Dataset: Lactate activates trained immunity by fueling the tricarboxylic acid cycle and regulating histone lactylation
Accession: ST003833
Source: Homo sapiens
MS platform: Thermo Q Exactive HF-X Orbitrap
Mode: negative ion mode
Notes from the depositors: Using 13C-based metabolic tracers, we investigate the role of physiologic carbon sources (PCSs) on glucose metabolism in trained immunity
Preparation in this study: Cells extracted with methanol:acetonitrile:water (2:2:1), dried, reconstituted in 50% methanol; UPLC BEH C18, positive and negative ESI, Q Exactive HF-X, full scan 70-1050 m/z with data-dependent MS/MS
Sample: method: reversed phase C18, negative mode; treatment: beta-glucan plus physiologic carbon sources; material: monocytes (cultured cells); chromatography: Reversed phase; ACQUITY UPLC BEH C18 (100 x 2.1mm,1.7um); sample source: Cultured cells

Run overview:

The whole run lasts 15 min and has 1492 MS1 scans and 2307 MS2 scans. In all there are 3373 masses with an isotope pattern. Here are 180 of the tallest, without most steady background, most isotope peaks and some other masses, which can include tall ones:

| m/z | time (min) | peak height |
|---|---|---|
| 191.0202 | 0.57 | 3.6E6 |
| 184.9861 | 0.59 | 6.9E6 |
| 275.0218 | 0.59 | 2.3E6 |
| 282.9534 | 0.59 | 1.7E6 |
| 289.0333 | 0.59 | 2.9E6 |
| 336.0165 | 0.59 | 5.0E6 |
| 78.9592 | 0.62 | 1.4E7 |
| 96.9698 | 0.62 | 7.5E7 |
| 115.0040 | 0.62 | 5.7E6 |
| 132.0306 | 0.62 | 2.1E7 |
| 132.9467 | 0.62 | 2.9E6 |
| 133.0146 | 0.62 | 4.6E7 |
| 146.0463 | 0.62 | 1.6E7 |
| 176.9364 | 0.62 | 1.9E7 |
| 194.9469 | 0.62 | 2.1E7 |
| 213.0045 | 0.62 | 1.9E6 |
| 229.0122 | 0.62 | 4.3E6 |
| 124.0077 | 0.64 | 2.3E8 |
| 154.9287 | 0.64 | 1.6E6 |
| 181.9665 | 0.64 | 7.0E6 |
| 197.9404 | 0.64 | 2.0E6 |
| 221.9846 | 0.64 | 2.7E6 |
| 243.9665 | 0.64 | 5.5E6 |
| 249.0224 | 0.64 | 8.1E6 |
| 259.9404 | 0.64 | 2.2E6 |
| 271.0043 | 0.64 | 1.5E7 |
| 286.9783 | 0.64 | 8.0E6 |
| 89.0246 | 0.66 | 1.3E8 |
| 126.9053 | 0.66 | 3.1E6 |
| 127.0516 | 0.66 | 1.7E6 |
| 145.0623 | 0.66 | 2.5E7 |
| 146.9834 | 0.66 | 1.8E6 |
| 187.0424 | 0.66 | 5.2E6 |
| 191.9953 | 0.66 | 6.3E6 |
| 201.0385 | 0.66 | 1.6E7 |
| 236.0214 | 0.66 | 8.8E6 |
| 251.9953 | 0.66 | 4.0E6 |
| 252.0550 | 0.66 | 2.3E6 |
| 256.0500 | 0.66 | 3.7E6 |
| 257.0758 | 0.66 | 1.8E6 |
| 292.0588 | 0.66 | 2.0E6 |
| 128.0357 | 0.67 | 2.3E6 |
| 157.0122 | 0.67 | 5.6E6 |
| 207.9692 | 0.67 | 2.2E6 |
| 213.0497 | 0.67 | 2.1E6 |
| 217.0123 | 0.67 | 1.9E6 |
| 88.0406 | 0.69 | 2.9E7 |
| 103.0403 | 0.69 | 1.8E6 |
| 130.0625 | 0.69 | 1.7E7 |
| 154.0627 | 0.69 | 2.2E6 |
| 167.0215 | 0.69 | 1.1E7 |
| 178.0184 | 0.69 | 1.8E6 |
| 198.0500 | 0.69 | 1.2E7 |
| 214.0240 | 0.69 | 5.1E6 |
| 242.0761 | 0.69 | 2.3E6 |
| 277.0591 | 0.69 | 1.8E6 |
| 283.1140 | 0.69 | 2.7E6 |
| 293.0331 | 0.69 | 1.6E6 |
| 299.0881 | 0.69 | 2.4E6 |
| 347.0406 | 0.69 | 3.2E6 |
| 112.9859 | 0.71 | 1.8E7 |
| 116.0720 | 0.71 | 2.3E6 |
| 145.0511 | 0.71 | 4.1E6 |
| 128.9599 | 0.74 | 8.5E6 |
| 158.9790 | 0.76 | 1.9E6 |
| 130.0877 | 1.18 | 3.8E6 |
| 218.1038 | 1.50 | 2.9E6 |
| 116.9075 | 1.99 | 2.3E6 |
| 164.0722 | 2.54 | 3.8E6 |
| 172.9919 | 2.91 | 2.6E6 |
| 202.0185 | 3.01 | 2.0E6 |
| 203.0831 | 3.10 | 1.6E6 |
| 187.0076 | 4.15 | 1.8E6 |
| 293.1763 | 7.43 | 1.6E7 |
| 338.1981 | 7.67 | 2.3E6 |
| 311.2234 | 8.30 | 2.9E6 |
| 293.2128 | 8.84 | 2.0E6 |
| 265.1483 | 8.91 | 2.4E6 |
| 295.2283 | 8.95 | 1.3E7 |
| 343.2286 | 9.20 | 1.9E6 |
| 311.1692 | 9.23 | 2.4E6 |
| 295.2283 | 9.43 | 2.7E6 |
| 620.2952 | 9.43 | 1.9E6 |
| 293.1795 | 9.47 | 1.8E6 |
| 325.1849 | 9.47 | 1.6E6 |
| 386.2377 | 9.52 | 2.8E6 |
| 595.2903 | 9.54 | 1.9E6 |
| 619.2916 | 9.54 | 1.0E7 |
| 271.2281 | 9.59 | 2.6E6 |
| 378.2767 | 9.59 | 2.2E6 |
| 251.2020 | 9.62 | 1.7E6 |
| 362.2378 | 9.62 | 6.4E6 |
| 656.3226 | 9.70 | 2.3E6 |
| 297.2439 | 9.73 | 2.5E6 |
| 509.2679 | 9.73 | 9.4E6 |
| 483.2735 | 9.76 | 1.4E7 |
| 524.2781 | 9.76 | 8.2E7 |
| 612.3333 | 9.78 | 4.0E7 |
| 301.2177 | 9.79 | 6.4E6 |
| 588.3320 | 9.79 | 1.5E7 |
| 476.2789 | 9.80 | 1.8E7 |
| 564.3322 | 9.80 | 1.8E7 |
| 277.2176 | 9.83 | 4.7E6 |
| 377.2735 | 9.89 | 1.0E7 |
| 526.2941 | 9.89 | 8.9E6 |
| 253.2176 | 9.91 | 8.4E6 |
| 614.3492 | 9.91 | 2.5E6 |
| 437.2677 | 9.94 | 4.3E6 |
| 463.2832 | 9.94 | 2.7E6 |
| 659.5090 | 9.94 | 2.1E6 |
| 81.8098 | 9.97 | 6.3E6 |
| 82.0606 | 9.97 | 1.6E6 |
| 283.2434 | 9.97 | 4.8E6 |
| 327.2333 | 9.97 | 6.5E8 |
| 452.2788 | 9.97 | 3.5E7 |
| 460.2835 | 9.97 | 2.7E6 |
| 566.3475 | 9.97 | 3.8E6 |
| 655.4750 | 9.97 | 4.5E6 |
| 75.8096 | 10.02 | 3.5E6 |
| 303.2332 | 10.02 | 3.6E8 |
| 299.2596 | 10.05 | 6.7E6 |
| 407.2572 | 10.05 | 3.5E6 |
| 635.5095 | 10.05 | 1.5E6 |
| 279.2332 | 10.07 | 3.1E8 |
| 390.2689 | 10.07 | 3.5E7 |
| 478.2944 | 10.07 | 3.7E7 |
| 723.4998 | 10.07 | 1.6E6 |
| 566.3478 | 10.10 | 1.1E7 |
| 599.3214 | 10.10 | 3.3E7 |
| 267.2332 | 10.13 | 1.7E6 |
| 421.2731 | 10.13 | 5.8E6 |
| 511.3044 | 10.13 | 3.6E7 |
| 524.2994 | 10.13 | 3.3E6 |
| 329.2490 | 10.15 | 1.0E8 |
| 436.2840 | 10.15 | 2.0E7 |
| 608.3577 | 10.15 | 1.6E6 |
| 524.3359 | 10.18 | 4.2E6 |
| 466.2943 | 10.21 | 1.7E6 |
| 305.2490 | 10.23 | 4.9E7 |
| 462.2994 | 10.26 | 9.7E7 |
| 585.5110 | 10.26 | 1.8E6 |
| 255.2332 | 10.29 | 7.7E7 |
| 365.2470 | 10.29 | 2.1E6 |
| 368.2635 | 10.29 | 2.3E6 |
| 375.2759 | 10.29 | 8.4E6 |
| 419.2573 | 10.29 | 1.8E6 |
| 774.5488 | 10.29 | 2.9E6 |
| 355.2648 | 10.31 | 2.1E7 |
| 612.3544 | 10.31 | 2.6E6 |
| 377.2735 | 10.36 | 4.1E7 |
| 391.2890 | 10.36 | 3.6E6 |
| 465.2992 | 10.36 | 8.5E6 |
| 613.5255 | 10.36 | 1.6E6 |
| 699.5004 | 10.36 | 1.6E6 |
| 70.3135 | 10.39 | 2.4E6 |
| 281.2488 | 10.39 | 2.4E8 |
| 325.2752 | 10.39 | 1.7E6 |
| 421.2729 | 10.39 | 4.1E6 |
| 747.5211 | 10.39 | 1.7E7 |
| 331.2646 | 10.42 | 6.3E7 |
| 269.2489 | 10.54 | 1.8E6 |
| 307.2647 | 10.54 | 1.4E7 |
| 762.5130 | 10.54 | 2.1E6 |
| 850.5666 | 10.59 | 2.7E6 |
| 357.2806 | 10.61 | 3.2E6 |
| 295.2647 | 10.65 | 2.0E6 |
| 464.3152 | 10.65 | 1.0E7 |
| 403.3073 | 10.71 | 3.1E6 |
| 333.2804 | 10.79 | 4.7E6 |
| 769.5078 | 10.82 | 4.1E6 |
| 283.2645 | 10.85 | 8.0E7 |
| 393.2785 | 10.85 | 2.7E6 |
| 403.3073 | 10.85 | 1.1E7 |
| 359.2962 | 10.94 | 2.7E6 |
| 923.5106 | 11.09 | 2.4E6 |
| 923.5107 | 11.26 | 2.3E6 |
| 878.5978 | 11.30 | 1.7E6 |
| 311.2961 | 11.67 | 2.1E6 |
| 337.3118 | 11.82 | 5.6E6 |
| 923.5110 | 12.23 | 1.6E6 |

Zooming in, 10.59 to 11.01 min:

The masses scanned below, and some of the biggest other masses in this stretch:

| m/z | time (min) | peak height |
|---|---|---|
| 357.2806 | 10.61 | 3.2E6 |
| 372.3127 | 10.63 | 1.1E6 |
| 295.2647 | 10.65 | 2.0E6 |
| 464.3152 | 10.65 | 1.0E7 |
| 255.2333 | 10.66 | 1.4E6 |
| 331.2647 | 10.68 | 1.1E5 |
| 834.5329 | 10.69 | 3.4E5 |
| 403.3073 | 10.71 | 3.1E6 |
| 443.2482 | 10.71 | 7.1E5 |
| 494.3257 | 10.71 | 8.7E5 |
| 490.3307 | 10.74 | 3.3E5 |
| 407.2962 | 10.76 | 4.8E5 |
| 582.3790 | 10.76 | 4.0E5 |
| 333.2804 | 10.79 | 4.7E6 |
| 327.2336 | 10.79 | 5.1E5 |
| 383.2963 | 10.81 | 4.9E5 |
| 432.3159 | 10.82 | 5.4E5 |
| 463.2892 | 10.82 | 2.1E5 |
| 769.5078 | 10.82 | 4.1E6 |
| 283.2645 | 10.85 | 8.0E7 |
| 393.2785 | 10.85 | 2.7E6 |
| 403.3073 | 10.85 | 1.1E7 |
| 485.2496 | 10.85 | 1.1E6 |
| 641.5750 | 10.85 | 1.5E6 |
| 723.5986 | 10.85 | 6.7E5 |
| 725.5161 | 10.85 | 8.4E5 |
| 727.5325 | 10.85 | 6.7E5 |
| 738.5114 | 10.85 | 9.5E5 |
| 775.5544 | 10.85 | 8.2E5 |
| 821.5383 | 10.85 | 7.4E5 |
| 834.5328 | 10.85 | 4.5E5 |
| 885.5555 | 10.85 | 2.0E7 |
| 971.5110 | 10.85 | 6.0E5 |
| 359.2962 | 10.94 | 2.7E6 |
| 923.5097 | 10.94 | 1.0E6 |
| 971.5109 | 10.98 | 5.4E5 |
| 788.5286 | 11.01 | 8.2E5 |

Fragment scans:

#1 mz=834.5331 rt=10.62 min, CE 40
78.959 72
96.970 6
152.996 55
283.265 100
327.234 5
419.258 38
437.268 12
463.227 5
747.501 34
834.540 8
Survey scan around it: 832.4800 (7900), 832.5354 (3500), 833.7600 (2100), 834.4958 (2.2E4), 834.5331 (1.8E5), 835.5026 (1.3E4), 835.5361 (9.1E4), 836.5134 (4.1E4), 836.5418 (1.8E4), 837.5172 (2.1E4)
PS 18:0_22:6, C46H78NO10P, [M-H]-; phosphatidylserine by its class-specific fragments.
Peak assignments: 834.540 C46H77NO10P- (precursor) | 463.227 C25H36O6P- | 283.265 C18H35O2- | 152.996 C3H6O5P- | 96.970 H2O4P- | 78.959 O3P-

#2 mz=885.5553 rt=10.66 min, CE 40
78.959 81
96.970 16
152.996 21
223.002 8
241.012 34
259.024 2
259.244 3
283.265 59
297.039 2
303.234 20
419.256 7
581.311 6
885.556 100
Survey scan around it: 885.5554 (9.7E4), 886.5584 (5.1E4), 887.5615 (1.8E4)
Lipid: PI 18:0_20:4 (C47H83O13P, [M-H]-). Double-bond positions are not determined.
Peak assignments: 885.556 C47H82O13P- (precursor) | 581.311 C27H50O11P- | 419.256 C21H40O6P- | 303.234 C20H31O2- | 283.265 C18H35O2- | 241.012 C6H10O8P- | 223.002 C6H8O7P- | 152.996 C3H6O5P- | 96.970 H2O4P- | 78.959 O3P-

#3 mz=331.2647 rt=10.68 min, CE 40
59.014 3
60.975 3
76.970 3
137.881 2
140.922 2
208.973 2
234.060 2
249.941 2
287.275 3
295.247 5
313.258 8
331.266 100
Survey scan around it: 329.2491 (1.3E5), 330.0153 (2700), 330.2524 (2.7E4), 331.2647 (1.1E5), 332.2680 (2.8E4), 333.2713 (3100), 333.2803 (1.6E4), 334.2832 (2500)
Ion formula probably C22H35O2-.

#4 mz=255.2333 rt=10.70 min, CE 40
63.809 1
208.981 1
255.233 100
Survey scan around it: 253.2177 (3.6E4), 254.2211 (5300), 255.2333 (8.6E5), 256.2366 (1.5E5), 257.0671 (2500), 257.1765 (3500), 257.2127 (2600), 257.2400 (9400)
Composition C16H31O2-; not identified further. Possibly formed in the source.

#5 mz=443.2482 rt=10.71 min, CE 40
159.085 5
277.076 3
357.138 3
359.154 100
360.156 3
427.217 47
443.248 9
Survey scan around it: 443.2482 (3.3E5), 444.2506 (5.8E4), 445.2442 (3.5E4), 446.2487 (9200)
Formula candidates: C23H39O6S-, score 0.78. Top candidate: [M-H]- of C23H40O6S. Assuming C23H39O6S-: peaks explained: 427.217 C22H35O6S-, 359.154 C17H27O6S-, 159.085 C8H15OS-. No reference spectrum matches.

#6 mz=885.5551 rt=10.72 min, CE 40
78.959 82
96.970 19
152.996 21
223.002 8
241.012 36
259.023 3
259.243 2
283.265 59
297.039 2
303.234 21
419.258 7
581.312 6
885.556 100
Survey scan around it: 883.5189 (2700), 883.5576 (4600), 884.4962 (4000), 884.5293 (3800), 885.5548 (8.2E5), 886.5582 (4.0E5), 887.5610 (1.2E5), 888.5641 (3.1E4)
Lipid: PI 18:0_20:4 (C47H83O13P, [M-H]-). Chain lengths come from the fragments; sn-positions and double-bond positions are open.
Peak assignments: 885.556 C47H82O13P- (precursor) | 581.312 C27H50O11P- | 303.234 C20H31O2- | 283.265 C18H35O2- | 241.012 C6H10O8P- | 223.002 C6H8O7P- | 152.996 C3H6O5P- | 96.970 H2O4P- | 78.959 O3P-

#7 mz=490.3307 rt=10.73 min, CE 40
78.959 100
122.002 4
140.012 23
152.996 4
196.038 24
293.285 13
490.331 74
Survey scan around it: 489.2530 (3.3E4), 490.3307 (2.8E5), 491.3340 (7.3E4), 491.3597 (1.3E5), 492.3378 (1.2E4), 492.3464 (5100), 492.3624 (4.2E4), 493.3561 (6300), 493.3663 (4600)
A weak lead: LPE O-20:2, C25H50NO6P, [M-H]-.
Peak assignments: 490.331 C25H49NO6P- (precursor) | 293.285 C20H37O- (loss of C5H12NO5P) | 196.038 C5H11NO5P- | 140.012 C2H7NO4P- | 78.959 O3P-

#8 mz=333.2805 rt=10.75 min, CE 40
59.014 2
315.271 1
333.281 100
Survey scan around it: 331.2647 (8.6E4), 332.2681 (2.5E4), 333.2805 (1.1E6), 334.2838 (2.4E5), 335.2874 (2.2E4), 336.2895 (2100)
Ion C22H37O2-, likely [M-H]- of C22H38O2; structure open. A better scan would help confirm this.
Peak assignments: 333.281 C22H37O2- (precursor) | 315.271 C22H35O- (loss of H2O) | 59.014 C2H3O2-

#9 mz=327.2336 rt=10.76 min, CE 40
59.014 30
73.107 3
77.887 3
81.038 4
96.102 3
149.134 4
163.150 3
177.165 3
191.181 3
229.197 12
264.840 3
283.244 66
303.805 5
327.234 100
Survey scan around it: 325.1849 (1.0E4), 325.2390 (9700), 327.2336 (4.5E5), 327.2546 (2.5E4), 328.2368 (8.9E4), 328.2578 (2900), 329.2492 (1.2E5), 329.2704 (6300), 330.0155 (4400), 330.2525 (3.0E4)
[M-H]- of FA 22:6, C22H32O2.
Peak assignments: 327.234 C22H31O2- (precursor) | 283.244 C21H31- (loss of CO2) | 229.197 C17H25- (loss of C5H6O2) | 191.181 C14H23- (loss of C8H8O2) | 177.165 C13H21- (loss of C9H10O2) | 163.150 C12H19- (loss of C10H12O2) | 149.134 C11H17- (loss of C11H14O2) | 59.014 C2H3O2-

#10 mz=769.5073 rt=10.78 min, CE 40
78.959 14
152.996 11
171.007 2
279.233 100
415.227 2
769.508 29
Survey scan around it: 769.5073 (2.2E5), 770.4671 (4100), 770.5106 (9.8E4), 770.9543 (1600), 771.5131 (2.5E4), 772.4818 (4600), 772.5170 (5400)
The fragments point to phosphatidylglycerol (or its isomer BMP): PG 18:2_18:2, C42H75O10P, [M-H]-.
Peak assignments: 769.508 C42H74O10P- (precursor) | 279.233 C18H31O2- | 152.996 C3H6O5P- | 78.959 O3P-

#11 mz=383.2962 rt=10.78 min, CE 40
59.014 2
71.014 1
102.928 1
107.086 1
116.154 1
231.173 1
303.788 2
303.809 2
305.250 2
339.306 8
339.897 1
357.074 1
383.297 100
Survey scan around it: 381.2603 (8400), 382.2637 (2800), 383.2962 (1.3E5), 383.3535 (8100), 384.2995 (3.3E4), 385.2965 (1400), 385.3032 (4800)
Ion formula probably C26H39O2-.
Peak assignments: 383.297 C26H39O2- (precursor) | 339.306 C25H39- (loss of CO2) | 305.250 C20H33O2- (loss of C6H6) | 107.086 C8H11- | 71.014 C3H3O2- | 59.014 C2H3O2-

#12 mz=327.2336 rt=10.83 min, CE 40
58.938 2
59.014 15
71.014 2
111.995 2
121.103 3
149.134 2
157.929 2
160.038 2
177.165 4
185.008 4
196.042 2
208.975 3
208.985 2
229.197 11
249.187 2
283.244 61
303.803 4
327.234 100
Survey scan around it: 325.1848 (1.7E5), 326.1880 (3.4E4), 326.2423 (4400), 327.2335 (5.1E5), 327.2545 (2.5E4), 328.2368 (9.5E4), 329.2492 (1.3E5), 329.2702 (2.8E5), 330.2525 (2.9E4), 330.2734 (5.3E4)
[M-H]- of FA 22:6, C22H32O2.
Peak assignments: 327.234 C22H31O2- (precursor) | 283.244 C21H31- (loss of CO2) | 229.197 C17H25- (loss of C5H6O2) | 177.165 C13H21- (loss of C9H10O2) | 121.103 C9H13- | 59.014 C2H3O2-

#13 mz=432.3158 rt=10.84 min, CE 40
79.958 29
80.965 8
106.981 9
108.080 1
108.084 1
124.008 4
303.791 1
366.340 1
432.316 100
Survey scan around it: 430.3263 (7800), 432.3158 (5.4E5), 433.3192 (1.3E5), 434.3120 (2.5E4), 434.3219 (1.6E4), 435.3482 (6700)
Tentatively N-heneicosanoyl taurine, CCCCCCCCCCCCCCCCCCCCC(=O)NCCS(=O)(=O)O or a related isomer (C23H47NO4S, [M-H]-).
Peak assignments: 432.316 C23H46NO4S- (precursor) | 124.008 C2H6NO3S- | 106.981 C2H3O3S- | 80.965 HO3S-

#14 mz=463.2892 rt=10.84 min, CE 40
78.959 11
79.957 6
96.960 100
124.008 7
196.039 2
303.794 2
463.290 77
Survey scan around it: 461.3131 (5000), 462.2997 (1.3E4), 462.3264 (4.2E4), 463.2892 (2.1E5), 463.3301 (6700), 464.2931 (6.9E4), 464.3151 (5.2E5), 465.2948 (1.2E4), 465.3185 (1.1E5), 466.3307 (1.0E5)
Ion formula probably C27H43O4S-. Class: Steroids and steroid derivatives.
Peak assignments: 463.290 C27H43O4S- (precursor) | 96.960 HO4S-
Ranked candidates for C27H44O4S [M-H]-: cholesta-5,7-dien-3beta-ol 3-sulfate, CC(C)CCCC(C)C1CCC2C3=CC=C4CC(OS(=O)(=O)O)CCC4(C)C3CCC21C: 0.18 | Vitamin D3 sulfoconjugate, C=C1CCC(OS(=O)(=O)O)CC1=CC=C1CCCC2(C)C1CCC2C(C)CCCC(C)C: 0.09 | not listed: 0.73

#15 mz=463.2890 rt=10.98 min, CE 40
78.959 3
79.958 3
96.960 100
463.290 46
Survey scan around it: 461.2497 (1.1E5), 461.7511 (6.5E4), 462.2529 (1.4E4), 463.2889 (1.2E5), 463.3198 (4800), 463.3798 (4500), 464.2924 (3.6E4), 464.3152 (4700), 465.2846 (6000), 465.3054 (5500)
Ion formula probably C27H43O4S-.
Peak assignments: 463.290 C27H43O4S- (precursor) | 96.960 HO4S-
Ranked candidates for C27H44O4S [M-H]-: cholesta-5,7-dien-3beta-ol 3-sulfate, CC(C)CCCC(C)C1CCC2C3=CC=C4CC(OS(=O)(=O)O)CCC4(C)C3CCC21C: 0.18 | Vitamin D3 sulfoconjugate, C=C1CCC(OS(=O)(=O)O)CC1=CC=C1CCCC2(C)C1CCC2C(C)CCCC(C)C: 0.09 | not listed: 0.73

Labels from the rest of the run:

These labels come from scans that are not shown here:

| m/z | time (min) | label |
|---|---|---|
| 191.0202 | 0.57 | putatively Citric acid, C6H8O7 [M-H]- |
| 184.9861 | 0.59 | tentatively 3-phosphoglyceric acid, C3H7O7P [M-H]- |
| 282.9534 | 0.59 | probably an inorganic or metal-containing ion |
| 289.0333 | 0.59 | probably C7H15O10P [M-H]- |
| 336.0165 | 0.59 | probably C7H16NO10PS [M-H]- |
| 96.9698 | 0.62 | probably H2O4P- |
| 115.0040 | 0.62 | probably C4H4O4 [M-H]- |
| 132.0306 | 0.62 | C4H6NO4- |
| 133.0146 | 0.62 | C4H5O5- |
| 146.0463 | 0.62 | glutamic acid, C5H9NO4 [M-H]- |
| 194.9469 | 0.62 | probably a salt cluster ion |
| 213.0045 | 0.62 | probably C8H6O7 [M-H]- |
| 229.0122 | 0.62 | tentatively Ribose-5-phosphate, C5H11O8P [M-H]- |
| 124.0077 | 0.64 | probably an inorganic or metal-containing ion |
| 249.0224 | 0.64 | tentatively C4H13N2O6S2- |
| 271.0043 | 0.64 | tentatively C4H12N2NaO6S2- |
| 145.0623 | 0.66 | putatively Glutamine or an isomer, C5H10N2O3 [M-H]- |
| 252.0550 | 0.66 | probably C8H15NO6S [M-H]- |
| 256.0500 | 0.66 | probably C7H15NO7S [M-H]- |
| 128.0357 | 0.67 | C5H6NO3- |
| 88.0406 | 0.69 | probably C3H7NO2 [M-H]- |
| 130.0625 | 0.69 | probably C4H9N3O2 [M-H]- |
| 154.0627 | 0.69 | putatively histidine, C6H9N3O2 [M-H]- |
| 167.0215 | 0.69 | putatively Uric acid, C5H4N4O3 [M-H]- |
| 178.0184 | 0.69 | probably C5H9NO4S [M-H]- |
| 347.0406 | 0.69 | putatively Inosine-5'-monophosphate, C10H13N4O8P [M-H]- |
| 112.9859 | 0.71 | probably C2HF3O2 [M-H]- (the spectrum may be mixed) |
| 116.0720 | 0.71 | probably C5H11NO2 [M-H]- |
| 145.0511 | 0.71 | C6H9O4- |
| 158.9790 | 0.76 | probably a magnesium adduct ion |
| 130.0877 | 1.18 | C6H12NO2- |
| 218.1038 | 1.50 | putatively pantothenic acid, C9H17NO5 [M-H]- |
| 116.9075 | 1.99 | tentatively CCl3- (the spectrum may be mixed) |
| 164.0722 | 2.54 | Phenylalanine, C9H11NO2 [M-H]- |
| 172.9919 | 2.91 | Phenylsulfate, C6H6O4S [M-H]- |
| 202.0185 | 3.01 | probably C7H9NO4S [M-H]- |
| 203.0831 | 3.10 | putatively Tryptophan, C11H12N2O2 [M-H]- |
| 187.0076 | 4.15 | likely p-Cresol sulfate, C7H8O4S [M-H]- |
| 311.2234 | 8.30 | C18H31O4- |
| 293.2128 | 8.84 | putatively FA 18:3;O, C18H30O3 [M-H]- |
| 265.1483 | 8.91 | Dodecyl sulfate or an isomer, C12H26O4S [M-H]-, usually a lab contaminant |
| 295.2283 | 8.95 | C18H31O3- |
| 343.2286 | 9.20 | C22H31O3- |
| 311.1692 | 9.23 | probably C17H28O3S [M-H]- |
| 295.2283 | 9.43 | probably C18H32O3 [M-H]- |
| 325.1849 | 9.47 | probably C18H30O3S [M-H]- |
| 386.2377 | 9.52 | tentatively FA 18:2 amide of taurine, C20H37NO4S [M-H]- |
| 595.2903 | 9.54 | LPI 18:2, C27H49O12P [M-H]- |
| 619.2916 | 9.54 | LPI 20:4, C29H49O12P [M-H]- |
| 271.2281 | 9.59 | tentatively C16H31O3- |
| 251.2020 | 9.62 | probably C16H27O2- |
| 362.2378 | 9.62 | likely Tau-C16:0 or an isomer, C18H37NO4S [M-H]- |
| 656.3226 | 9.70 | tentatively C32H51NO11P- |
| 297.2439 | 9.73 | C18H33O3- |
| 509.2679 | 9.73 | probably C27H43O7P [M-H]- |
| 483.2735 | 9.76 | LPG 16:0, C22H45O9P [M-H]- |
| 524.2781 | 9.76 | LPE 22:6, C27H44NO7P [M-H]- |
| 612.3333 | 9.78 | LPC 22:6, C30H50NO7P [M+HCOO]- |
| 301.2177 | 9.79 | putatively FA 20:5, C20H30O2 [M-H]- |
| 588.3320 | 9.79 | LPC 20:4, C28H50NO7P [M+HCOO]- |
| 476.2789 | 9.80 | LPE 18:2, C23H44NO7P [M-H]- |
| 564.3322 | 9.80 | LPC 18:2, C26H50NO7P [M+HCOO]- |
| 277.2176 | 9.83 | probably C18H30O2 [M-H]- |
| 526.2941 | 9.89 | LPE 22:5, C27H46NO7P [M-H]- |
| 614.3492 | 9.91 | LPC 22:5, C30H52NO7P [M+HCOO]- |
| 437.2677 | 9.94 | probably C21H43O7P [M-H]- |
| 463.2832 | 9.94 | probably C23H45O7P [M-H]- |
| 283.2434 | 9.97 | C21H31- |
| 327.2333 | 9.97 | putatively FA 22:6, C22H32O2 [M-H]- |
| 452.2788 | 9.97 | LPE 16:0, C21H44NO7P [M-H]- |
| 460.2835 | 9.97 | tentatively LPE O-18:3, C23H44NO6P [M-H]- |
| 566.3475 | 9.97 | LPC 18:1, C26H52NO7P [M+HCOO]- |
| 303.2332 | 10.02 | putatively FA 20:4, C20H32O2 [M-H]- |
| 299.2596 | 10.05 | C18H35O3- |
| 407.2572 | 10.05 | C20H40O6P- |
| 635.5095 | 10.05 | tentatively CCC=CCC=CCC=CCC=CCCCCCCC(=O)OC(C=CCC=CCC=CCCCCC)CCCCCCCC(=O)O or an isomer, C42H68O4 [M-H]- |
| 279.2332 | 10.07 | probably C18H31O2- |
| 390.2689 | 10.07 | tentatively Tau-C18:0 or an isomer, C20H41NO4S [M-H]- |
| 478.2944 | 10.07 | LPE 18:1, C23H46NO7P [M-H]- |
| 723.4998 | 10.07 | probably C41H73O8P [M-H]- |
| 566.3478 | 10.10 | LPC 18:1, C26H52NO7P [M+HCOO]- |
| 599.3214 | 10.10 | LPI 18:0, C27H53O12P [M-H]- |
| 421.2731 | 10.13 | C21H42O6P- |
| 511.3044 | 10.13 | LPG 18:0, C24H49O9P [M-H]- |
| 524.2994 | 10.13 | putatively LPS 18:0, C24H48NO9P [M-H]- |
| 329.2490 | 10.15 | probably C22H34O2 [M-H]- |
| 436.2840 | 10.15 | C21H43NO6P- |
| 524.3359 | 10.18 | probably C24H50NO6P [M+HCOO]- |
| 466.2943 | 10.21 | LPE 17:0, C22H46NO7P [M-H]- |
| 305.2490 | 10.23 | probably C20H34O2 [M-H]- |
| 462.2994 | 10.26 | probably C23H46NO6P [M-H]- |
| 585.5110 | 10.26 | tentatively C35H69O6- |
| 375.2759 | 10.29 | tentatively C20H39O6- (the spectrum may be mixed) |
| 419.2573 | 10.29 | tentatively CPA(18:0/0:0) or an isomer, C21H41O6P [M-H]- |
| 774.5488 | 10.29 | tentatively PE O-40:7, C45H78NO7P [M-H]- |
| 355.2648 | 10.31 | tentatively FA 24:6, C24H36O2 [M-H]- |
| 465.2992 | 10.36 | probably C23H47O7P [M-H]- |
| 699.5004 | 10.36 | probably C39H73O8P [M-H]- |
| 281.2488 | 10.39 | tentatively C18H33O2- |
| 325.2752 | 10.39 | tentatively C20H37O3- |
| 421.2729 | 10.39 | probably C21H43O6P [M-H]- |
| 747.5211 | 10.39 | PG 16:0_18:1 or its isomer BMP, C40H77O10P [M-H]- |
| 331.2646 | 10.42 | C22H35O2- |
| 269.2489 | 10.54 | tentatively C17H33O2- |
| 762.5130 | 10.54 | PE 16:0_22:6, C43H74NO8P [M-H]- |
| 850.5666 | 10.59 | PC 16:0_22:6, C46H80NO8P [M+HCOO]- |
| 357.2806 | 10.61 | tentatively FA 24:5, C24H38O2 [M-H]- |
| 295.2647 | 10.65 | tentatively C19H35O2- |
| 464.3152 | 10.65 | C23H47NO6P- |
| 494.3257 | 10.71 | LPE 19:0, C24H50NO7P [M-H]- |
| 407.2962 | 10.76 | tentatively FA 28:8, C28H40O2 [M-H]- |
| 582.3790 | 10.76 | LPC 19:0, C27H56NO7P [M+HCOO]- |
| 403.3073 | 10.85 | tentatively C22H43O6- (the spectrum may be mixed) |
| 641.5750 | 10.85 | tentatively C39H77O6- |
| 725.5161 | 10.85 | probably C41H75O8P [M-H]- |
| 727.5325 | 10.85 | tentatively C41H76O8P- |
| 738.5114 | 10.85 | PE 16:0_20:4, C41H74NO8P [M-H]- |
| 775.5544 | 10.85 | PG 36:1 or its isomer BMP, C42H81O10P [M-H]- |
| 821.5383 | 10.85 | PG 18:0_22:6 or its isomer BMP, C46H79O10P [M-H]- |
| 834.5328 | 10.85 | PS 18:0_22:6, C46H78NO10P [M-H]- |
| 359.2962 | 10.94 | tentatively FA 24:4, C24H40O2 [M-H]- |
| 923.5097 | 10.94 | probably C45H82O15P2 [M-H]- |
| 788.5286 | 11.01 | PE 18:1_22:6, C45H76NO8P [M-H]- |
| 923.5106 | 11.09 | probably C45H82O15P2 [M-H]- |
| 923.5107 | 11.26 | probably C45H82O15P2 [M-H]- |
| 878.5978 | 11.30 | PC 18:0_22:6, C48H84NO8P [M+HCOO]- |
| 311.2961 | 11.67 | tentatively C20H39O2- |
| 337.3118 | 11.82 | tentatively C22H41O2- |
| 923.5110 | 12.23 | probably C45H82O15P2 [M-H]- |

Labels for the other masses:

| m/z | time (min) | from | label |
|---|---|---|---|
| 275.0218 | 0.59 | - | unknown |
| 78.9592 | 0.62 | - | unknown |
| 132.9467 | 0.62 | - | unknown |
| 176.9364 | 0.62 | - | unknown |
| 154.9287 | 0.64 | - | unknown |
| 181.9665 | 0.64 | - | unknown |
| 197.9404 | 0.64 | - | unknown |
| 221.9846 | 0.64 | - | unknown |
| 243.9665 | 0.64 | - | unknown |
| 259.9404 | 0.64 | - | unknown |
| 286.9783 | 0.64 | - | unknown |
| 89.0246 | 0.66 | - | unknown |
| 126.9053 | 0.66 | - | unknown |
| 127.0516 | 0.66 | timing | probably [M-H-H2O]- of the molecule that gives 145.0623 (putatively Glutamine or an isomer) |
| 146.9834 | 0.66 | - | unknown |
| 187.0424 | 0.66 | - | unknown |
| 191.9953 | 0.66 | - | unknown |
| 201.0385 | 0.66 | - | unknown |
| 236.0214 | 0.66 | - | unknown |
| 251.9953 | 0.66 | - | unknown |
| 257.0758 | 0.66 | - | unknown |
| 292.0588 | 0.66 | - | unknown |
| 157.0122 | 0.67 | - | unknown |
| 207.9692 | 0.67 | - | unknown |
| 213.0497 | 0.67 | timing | probably [M-H+HCOONa]- of the molecule that gives 145.0623 (putatively Glutamine or an isomer) |
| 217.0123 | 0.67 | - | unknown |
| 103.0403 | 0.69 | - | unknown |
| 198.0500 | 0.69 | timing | probably [M-H+HCOONa]- of the molecule that gives 130.0625 (C4H9N3O2) |
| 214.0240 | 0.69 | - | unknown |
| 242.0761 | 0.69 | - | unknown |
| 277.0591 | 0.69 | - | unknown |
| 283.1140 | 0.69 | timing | probably [2M+Na-2H]- of the molecule that gives 130.0625 (C4H9N3O2) |
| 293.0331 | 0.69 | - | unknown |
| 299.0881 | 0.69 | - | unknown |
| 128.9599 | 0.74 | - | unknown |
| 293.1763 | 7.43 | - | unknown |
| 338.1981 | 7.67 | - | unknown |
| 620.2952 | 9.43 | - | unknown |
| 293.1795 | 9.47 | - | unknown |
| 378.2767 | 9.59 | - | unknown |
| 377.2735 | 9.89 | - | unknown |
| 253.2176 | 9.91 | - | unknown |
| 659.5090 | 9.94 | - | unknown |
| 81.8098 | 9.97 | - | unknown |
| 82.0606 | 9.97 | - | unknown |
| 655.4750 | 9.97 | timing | probably [2M-H]- of the molecule that gives 327.2333 (putatively FA 22:6) |
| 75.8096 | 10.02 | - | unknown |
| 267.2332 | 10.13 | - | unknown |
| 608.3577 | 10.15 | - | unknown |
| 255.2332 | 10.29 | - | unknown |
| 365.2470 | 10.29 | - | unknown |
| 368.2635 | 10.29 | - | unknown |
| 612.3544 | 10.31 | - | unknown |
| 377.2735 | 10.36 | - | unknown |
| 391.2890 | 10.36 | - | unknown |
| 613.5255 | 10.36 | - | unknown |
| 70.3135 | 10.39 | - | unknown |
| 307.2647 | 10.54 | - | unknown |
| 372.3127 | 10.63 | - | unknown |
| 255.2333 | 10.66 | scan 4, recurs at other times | probably C16H31O2- (perhaps background, or a peak's tail) |
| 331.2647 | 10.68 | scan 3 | tentatively C22H35O2- |
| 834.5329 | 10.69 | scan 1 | PS 18:0_22:6, C46H78NO10P [M-H]- |
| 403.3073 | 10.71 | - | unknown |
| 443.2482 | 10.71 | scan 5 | unknown |
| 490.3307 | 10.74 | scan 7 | tentatively LPE O-20:2, C25H50NO6P [M-H]- |
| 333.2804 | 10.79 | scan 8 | probably C22H38O2 [M-H]- |
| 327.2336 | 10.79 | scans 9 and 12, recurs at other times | FA 22:6, C22H32O2 [M-H]- (perhaps background, or a peak's tail) |
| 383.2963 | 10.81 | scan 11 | tentatively C26H39O2- |
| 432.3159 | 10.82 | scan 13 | tentatively N-heneicosanoyl taurine or an isomer, C23H47NO4S [M-H]- |
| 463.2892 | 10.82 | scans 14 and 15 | tentatively C27H43O4S- |
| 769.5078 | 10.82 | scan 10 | PG 18:2_18:2 or its isomer BMP, C42H75O10P [M-H]- |
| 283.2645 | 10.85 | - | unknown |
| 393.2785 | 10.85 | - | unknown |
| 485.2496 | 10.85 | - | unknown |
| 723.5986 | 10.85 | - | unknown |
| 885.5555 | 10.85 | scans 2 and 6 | PI 18:0_20:4, C47H83O13P [M-H]- |
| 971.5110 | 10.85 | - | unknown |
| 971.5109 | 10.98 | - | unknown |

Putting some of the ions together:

- At 0.66 min, 3 masses probably come from one molecule, putatively Glutamine or an isomer (C5H10N2O3): 145.0623 [M-H]-, 213.0497 [M-H+HCOONa]- and 127.0516 [M-H-H2O]-.
- At 0.69 min, 3 masses probably come from one molecule, C4H9N3O2: 130.0625 [M-H]-, 198.0500 [M-H+HCOONa]- and 283.1140 [2M+Na-2H]-.
- At 9.97 min, 2 masses probably come from one molecule, putatively FA 22:6 (C22H32O2): 327.2333 [M-H]- and 655.4750 [2M-H]-.